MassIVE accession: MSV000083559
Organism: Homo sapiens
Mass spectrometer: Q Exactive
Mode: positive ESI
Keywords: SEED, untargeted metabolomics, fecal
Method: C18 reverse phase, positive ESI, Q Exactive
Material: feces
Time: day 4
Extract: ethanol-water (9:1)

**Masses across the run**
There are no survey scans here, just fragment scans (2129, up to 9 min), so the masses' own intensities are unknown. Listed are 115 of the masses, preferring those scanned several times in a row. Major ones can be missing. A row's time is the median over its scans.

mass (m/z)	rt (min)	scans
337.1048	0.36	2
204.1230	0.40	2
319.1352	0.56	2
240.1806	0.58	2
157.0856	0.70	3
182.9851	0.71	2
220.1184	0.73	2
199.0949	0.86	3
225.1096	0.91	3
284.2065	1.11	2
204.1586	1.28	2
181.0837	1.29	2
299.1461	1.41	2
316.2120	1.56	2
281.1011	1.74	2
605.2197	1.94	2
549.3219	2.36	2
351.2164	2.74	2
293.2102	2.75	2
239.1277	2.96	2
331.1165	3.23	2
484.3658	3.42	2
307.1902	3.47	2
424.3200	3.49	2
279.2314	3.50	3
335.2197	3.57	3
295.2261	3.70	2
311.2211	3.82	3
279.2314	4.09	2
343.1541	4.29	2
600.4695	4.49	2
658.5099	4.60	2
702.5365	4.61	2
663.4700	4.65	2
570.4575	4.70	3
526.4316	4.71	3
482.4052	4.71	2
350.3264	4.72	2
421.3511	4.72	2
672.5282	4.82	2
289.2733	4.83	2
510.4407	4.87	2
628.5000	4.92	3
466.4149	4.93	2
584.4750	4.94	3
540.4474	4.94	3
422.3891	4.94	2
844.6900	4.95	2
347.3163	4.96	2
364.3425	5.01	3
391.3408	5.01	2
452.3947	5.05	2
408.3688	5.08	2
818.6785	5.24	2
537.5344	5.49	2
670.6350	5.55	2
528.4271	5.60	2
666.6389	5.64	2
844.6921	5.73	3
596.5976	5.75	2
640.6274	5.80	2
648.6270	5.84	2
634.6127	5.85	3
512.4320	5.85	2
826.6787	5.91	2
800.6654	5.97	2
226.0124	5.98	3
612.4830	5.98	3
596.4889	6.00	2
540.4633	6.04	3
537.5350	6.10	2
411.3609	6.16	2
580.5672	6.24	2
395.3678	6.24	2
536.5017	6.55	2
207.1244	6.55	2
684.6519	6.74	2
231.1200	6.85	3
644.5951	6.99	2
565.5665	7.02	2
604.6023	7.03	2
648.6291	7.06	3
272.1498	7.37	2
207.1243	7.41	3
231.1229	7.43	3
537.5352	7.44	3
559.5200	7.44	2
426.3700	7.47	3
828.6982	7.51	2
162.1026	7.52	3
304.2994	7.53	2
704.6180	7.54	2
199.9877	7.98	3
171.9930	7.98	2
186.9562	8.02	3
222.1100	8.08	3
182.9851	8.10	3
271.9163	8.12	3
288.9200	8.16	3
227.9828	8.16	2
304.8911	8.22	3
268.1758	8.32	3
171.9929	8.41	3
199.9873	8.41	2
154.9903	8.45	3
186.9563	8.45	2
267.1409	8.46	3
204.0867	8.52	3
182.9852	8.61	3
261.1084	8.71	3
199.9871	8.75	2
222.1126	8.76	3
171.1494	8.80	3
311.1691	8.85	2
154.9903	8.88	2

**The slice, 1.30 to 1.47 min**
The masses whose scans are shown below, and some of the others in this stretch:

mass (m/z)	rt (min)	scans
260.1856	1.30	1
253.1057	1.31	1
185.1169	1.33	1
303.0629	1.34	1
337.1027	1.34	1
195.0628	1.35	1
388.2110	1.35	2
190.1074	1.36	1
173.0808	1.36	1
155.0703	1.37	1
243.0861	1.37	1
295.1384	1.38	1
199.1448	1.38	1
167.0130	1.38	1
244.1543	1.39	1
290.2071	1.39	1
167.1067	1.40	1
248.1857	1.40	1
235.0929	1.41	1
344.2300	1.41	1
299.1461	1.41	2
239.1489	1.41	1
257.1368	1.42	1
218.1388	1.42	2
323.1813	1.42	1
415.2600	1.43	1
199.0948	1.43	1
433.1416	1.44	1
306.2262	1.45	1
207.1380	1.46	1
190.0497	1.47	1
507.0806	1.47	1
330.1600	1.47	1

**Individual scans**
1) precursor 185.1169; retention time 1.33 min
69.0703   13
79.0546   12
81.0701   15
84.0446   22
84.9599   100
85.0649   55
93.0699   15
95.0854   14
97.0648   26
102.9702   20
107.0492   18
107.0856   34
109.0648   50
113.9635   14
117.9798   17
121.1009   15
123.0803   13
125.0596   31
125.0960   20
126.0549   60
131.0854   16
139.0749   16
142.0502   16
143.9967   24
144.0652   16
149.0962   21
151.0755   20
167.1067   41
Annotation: C10H17O3+; most likely C10H16O3 as [M+H]+. No structure assigned. (p = 0.82).
Peak assignments: 167.1067 C10H15O2+ (H2O lost); 151.0755 C9H11O2+; 149.0962 C10H13O+ (2 H2O lost); 139.0749 C8H11O2+ (C2H6O lost); 131.0854 C10H11+ (3 H2O lost); 125.0960 C8H13O+ (C2H4O2 lost); 125.0596 C7H9O2+ (C3H8O lost); 123.0803 C8H11O+ (C2H6O2 lost); 121.1009 C9H13+ (CH2O2 + H2O lost); 109.0648 C7H9O+ (C3H8O2 lost); 107.0856 C8H11+ (C2H6O3 lost); 107.0492 C7H7O+; 97.0648 C6H9O+ (C4H8O2 lost); 95.0854 C7H11+ (C3H6O3 lost); 93.0699 C7H9+ (C3H8O3 lost); 85.0649 C5H9O+ (C5H8O2 lost); 81.0701 C6H9+ (C4H8O3 lost); 79.0546 C6H7+ (C4H10O3 lost); 69.0703 C5H9+ (C5H8O3 lost)

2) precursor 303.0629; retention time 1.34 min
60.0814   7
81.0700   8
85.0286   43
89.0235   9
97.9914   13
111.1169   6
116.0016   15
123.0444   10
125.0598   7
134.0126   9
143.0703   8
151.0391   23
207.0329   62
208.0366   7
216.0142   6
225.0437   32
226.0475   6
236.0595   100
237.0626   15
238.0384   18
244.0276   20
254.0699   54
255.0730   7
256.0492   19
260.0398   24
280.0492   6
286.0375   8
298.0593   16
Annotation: Fragments with one fitting formula: 111.1169 C8H15+, 89.0235 C3H5O3+, 85.0286 C4H5O2+, 81.0700 C6H9+, 60.0814 C3H10N+. Commonly read as 85.0286 (the acylcarnitine marker), though other structures fit. Formula: undetermined. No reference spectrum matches.

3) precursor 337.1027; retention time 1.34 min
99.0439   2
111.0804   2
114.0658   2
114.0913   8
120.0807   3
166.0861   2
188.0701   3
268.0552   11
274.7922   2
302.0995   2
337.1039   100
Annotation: Fragments with one fitting formula: 120.0807 C8H10N+, 114.0658 C4H8N3O+. Commonly read as 120.0807 (phenylalanine immonium), though other structures fit. Formula: undetermined. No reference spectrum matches.

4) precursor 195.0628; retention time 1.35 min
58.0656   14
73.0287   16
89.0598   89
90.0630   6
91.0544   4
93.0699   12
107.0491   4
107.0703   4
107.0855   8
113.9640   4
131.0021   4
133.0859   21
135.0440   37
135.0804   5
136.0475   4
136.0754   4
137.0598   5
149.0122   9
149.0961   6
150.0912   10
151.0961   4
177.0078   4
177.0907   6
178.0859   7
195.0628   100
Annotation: Best ion formula, uncertain: C8H12NaO4+. (p = 0.79).
Peak assignments: 195.0628 precursor; 137.0598 C8H9O2+; 135.0440 C8H7O2+; 107.0703 C4H11O3+ (C4HNaO lost); 107.0491 C7H7O+; 93.0699 C7H9+ (CH3NaO4 lost); 91.0544 C7H7+; 89.0598 C4H9O2+ (C4H3NaO2 lost); 73.0287 C3H5O2+ (C5H7NaO2 lost)

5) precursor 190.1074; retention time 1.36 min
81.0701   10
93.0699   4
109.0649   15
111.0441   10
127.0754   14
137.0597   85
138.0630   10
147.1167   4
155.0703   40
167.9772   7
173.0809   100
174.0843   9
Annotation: Composition C8H16NO4+; not identified further. (p = 1.00).
Peak assignments: 173.0809 C8H13O4+ (NH3 lost); 155.0703 C8H11O3+ (H2O + NH3 lost); 137.0597 C8H9O2+ (2 H2O + NH3 lost); 127.0754 C7H11O2+ (CH5NO2 lost); 111.0441 C6H7O2+; 109.0649 C7H9O+; 93.0699 C7H9+; 81.0701 C6H9+ (C2H7NO4 lost)

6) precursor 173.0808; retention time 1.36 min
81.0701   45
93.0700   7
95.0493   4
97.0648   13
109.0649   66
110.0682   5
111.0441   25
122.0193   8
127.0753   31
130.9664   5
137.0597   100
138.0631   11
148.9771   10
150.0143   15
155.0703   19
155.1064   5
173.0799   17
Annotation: Composition C8H13O4+; not identified further. (p = 1.00).
Peak assignments: 173.0799 precursor; 155.0703 C8H11O3+ (H2O lost); 137.0597 C8H9O2+ (2 H2O lost); 127.0753 C7H11O2+ (CH2O2 lost); 111.0441 C6H7O2+ (C2H6O2 lost); 109.0649 C7H9O+ (CH2O2 + H2O lost); 97.0648 C6H9O+ (C2H4O3 lost); 95.0493 C6H7O+ (C2H6O3 lost); 93.0700 C7H9+ (CH4O4 lost); 81.0701 C6H9+ (C2H4O4 lost)

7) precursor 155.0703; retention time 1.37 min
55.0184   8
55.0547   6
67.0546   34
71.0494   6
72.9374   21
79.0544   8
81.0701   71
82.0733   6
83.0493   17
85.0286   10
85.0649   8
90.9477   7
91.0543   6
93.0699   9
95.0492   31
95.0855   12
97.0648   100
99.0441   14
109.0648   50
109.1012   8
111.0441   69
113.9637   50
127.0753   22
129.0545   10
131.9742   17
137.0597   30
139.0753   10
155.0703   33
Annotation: Composition C8H11O3+; not identified further. (p = 1.00).
Peak assignments: 155.0703 precursor; 137.0597 C8H9O2+ (H2O lost); 129.0545 C6H9O3+ (C2H2 lost); 127.0753 C7H11O2+ (CO lost); 111.0441 C6H7O2+ (C2H4O lost); 109.0648 C7H9O+ (CH2O2 lost); 99.0441 C5H7O2+ (C3H4O lost); 97.0648 C6H9O+ (C2H2O2 lost); 95.0492 C6H7O+ (C2H4O2 lost); 93.0699 C7H9+ (CH2O3 lost); 91.0543 C7H7+ (CH2O2 + H2O lost); 85.0649 C5H9O+ (C3H2O2 lost); 85.0286 C4H5O2+ (C4H6O lost); 83.0493 C5H7O+ (C3H4O2 lost); 81.0701 C6H9+ (C2H2O3 lost); 79.0544 C6H7+ (C2H4O3 lost); 71.0494 C4H7O+ (C4H4O2 lost); 67.0546 C5H7+ (C3H4O3 lost); 55.0547 C4H7+ (C4H4O3 lost); 55.0184 C3H3O+ (C5H8O2 lost)

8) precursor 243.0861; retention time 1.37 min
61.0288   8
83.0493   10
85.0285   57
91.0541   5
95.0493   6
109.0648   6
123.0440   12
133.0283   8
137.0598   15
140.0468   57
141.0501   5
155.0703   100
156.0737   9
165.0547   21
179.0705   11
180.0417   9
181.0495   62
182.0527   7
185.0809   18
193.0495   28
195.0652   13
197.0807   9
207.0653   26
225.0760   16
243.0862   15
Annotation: C11H15O6+; most likely C11H14O6 as [M+H]+. No structure assigned. (p = 0.97). Likely class: Organooxygen compounds.
Candidates for C11H14O6 [M+H]+, with the chance of each: 2,3-dihydroxy-1-(4-hydroxy-3,5-dimethoxyphenyl)propan-1-one, COc1cc(C(=O)C(O)CO)cc(OC)c1O (0.44); not listed (0.56)
Peak assignments: 243.0862 precursor; 225.0760 C11H13O5+ (H2O lost); 207.0653 C11H11O4+ (2 H2O lost); 197.0807 C10H13O4+ (CH2O2 lost); 195.0652 C10H11O4+ (CH4O2 lost); 193.0495 C10H9O4+; 185.0809 C9H13O4+ (C2H2O2 lost); 181.0495 C9H9O4+ (C2H6O2 lost); 179.0705 C10H11O3+ (CH2O2 + H2O lost); 165.0547 C9H9O3+ (C2H6O3 lost); 155.0703 C8H11O3+ (C3H4O3 lost); 140.0468 C7H8O3+•; 137.0598 C8H9O2+ (C3H6O4 lost); 133.0283 C8H5O2+; 123.0440 C7H7O2+ (C4H8O4 lost); 109.0648 C7H9O+ (C4H6O5 lost); 95.0493 C6H7O+ (C5H8O5 lost); 91.0541 C7H7+ (C4H8O6 lost); 85.0285 C4H5O2+ (C7H10O4 lost); 83.0493 C5H7O+ (C6H8O5 lost); 61.0288 C2H5O2+ (C9H10O4 lost)

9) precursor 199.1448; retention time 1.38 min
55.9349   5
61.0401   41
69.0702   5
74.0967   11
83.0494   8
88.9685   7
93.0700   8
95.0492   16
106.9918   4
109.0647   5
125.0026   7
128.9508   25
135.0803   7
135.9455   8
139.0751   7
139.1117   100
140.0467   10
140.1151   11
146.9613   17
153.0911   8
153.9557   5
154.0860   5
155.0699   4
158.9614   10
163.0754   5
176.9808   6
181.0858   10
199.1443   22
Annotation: C10H19N2O2+; most likely C10H18N2O2 as [M+H]+. No structure assigned. This scan alone may not settle the call. (p = 0.74).
Peak assignments: 199.1443 precursor; 154.0860 C8H12NO2+ (C2H7N lost); 153.0911 C9H13O2+ (CH6N2 lost); 139.1117 C9H15O+ (CH4N2O lost); 139.0751 C8H11O2+ (C2H8N2 lost); 135.0803 C9H11O+; 109.0647 C7H9O+ (C3H10N2O lost); 95.0492 C6H7O+ (C4H12N2O lost); 93.0700 C7H9+ (C3H10N2O2 lost); 83.0494 C5H7O+ (C5H12N2O lost); 74.0967 C4H12N+ (C6H7NO2 lost); 69.0702 C5H9+ (C5H10N2O2 lost)

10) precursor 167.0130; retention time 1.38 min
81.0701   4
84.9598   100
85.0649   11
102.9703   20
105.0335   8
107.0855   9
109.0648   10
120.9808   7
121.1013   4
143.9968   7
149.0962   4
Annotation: Reads as calcium adduct ion (CaC5H7N2O2+). (p = 0.54)

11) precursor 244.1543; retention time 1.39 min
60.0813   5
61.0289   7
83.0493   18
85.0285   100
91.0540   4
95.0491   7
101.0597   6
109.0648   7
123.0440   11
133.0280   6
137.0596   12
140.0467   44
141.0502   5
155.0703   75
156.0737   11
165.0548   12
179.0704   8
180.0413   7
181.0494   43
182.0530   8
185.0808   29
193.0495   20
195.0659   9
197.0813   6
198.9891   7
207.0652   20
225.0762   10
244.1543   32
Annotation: acylcarnitine; CAR 5:1; C12H21NO4; [M+H]+.
Peak assignments: 244.1543 precursor; 185.0808 C9H13O4+ (C3H9N lost); 155.0703 C8H11O3+ (C4H11NO lost); 140.0467 C7H8O3+•; 133.0280 C8H5O2+; 123.0440 C7H7O2+; 109.0648 C7H9O+ (C5H13NO3 lost); 101.0597 C5H9O2+ (C7H13NO2 lost); 95.0491 C6H7O+ (C6H15NO3 lost); 91.0540 C7H7+; 85.0285 C4H5O2+ (C8H17NO2 lost); 83.0493 C5H7O+ (C7H15NO3 lost); 61.0289 C2H5O2+ (C10H17NO2 lost); 60.0813 C3H10N+ (C9H12O4 lost)

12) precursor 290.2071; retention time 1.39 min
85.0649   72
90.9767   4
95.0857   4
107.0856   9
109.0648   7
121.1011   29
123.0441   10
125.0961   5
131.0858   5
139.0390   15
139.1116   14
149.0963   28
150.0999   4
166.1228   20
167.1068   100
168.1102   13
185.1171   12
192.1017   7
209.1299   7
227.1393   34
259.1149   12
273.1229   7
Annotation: Fragments with one fitting formula: 121.1011 C9H13+, 107.0856 C8H11+. Tentative formulas, best first: C13H28N3O4+ 0.23. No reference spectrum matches.

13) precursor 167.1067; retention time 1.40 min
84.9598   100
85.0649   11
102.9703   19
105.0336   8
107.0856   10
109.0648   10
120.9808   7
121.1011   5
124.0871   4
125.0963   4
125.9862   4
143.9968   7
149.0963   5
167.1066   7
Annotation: Appears at about the same time as scan 1, and together they fit one molecule, C10H16O3, as [M+H]+ there and [M+H-H2O]+ here. The ion is then C10H15O2+.

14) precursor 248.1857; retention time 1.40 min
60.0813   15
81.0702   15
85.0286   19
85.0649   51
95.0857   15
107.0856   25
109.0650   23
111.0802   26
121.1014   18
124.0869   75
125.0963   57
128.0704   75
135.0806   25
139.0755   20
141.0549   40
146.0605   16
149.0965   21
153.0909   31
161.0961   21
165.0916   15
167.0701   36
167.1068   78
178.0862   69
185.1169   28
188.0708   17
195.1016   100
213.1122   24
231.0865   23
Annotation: Composition C12H26NO4+; not identified further. (p = 0.98).
Peak assignments: 185.1169 C10H17O3+; 167.1068 C10H15O2+; 153.0909 C9H13O2+; 149.0965 C10H13O+; 135.0806 C9H11O+; 125.0963 C8H13O+; 121.1014 C9H13+; 111.0802 C7H11O+; 109.0650 C7H9O+; 107.0856 C8H11+; 95.0857 C7H11+; 85.0649 C5H9O+ (C7H17NO3 lost); 85.0286 C4H5O2+; 81.0702 C6H9+

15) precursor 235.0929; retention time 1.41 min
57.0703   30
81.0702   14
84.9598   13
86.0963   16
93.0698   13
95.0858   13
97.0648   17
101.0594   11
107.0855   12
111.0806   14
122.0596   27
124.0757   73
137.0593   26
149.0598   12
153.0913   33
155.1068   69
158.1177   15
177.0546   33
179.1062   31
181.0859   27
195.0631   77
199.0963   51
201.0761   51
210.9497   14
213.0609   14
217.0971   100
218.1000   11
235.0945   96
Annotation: Fragments with one fitting formula: 107.0855 C8H11+, 95.0858 C7H11+, 93.0698 C7H9+, 81.0702 C6H9+, 57.0703 C4H9+. Formula: undetermined. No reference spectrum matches.

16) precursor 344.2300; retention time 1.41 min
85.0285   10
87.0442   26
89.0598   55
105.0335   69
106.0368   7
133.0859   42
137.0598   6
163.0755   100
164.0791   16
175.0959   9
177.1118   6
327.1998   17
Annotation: [M+NH4]+ of C14H30O8, probably heptaethylene glycol, OCCOCCOCCOCCOCCOCCOCCO. (p = 0.72).
Candidates for C14H30O8 [M+NH4]+, with the chance of each: heptaethylene glycol, OCCOCCOCCOCCOCCOCCOCCO (0.72); not listed (0.28)
Peak assignments: 327.1998 C14H31O8+ (NH3 lost); 177.1118 C8H17O4+ (piece *CCOCCOCCOCCO); 175.0959 C8H15O4+; 163.0755 C10H11O2+; 137.0598 C8H9O2+; 133.0859 C6H13O3+ (piece *CCOCCOCCO); 105.0335 C7H5O+; 89.0598 C4H9O2+ (piece *CCOCCO); 87.0442 C4H7O2+; 85.0285 C4H5O2+

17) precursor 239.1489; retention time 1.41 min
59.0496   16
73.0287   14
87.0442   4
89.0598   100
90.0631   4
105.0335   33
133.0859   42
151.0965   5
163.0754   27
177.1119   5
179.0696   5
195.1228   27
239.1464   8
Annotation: [M+H]+ of C10H22O6; best candidate, uncertain: pentaethylene glycol, OCCOCCOCCOCCOCCO. (p = 0.69).
Candidates for C10H22O6 [M+H]+, with the chance of each: pentaethylene glycol, OCCOCCOCCOCCOCCO (0.69); not listed (0.31)
Peak assignments: 239.1464 precursor; 195.1228 C8H19O5+ (C2H4O lost); 177.1119 C8H17O4+ (C2H6O2 lost); 151.0965 C6H15O4+ (C4H8O2 lost); 133.0859 C6H13O3+ (C4H10O3 lost); 105.0335 C7H5O+; 89.0598 C4H9O2+ (C6H14O4 lost); 87.0442 C4H7O2+; 73.0287 C3H5O2+; 59.0496 C3H7O+ (C7H16O5 lost)

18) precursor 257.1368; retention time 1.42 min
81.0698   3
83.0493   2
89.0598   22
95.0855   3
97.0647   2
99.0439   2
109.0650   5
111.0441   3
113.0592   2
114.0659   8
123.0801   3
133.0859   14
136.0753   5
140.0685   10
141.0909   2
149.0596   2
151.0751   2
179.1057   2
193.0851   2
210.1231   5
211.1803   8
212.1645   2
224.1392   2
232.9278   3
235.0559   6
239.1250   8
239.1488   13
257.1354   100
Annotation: Neutral losses: C6H10O5 to 95.0855. Fragments with one fitting formula: 95.0855 C7H11+, 89.0598 C4H9O2+, 81.0698 C6H9+. Commonly read as 89.0598 (polyethylene glycol unit), though other structures fit. Formula: undetermined. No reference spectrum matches.

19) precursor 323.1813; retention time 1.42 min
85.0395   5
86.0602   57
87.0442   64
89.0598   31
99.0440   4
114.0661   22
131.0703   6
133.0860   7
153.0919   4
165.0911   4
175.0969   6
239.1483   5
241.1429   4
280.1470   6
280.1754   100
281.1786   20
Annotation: Neutral losses: HNCO to 280.1754. Fragments with one fitting formula: 89.0598 C4H9O2+, 87.0442 C4H7O2+, 86.0602 C4H8NO+, 85.0395 C3H5N2O+. Commonly read as 89.0598 (polyethylene glycol unit), though other structures fit. Tentative formulas, best first: C13H27N2O7+ 0.26. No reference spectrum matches.

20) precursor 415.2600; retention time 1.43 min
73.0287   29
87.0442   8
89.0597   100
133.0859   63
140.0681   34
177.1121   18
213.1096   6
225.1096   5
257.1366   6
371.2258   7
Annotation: Fragments with one fitting formula: 89.0597 C4H9O2+, 87.0442 C4H7O2+, 73.0287 C3H5O2+. Commonly read as 89.0597 (polyethylene glycol unit), though other structures fit. Formula: undetermined. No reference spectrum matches.

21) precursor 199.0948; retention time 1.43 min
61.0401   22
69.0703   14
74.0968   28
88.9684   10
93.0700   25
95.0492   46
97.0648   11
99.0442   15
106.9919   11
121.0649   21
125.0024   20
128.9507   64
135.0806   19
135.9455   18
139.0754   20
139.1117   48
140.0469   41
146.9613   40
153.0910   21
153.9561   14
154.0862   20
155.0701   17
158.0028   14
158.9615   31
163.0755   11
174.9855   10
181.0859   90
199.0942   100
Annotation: Fragments with one fitting formula: 93.0700 C7H9+, 69.0703 C5H9+. Formula: undetermined. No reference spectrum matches.

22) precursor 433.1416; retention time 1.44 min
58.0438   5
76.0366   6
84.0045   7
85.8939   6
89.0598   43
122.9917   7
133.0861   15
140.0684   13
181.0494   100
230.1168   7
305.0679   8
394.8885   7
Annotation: Fragments with one fitting formula: 89.0598 C4H9O2+. Commonly read as 89.0598 (polyethylene glycol unit), though other structures fit. Tentative formulas, best first: C15H26N2NaO11+ 0.32. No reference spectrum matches.

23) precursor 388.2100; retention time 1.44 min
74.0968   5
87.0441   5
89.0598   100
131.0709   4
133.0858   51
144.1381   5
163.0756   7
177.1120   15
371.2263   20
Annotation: Best ion formula, uncertain: C22H30NO5+. (p = 0.64).
Peak assignments: 163.0756 C10H11O2+; 144.1381 C8H18NO+; 131.0709 C6H11O3+; 87.0441 C4H7O2+; 74.0968 C4H12N+

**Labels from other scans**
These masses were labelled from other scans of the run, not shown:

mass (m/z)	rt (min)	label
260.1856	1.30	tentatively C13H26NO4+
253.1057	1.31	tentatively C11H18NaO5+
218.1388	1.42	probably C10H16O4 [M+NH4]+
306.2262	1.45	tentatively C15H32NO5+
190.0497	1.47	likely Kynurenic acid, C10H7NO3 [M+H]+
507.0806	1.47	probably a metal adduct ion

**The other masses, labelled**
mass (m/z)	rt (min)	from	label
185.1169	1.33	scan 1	probably C10H16O3 [M+H]+
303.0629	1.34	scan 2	unlabelled
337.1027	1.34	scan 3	unlabelled
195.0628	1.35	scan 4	tentatively C8H12NaO4+
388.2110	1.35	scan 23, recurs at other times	tentatively C22H30NO5+ (perhaps background, or a peak's tail)
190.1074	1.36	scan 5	C8H16NO4+
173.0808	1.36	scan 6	C8H13O4+
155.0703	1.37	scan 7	C8H11O3+
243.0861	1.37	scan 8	probably C11H14O6 [M+H]+
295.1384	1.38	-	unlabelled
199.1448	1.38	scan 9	probably C10H18N2O2 [M+H]+
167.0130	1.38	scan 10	probably a calcium adduct ion
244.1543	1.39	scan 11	CAR 5:1, C12H21NO4 [M+H]+
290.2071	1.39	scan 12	unlabelled
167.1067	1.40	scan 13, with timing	probably [M+H-H2O]+ of the molecule that gives 185.1169 (C10H16O3)
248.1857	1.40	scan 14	C12H26NO4+
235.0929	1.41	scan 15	unlabelled
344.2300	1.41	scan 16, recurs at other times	likely heptaethylene glycol, C14H30O8 [M+NH4]+, usually a lab contaminant (perhaps background, or a peak's tail)
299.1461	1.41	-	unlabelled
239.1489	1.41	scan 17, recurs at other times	tentatively pentaethylene glycol, C10H22O6 [M+H]+, usually a lab contaminant (perhaps background, or a peak's tail)
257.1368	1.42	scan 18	unlabelled
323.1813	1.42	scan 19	unlabelled
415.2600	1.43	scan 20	unlabelled
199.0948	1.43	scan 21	unlabelled
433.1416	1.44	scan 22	unlabelled
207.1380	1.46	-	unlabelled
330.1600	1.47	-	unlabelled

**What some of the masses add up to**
- At 1.33 min, 2 masses probably come from one molecule, C10H16O3: 185.1169 [M+H]+ and 167.1067 [M+H-H2O]+.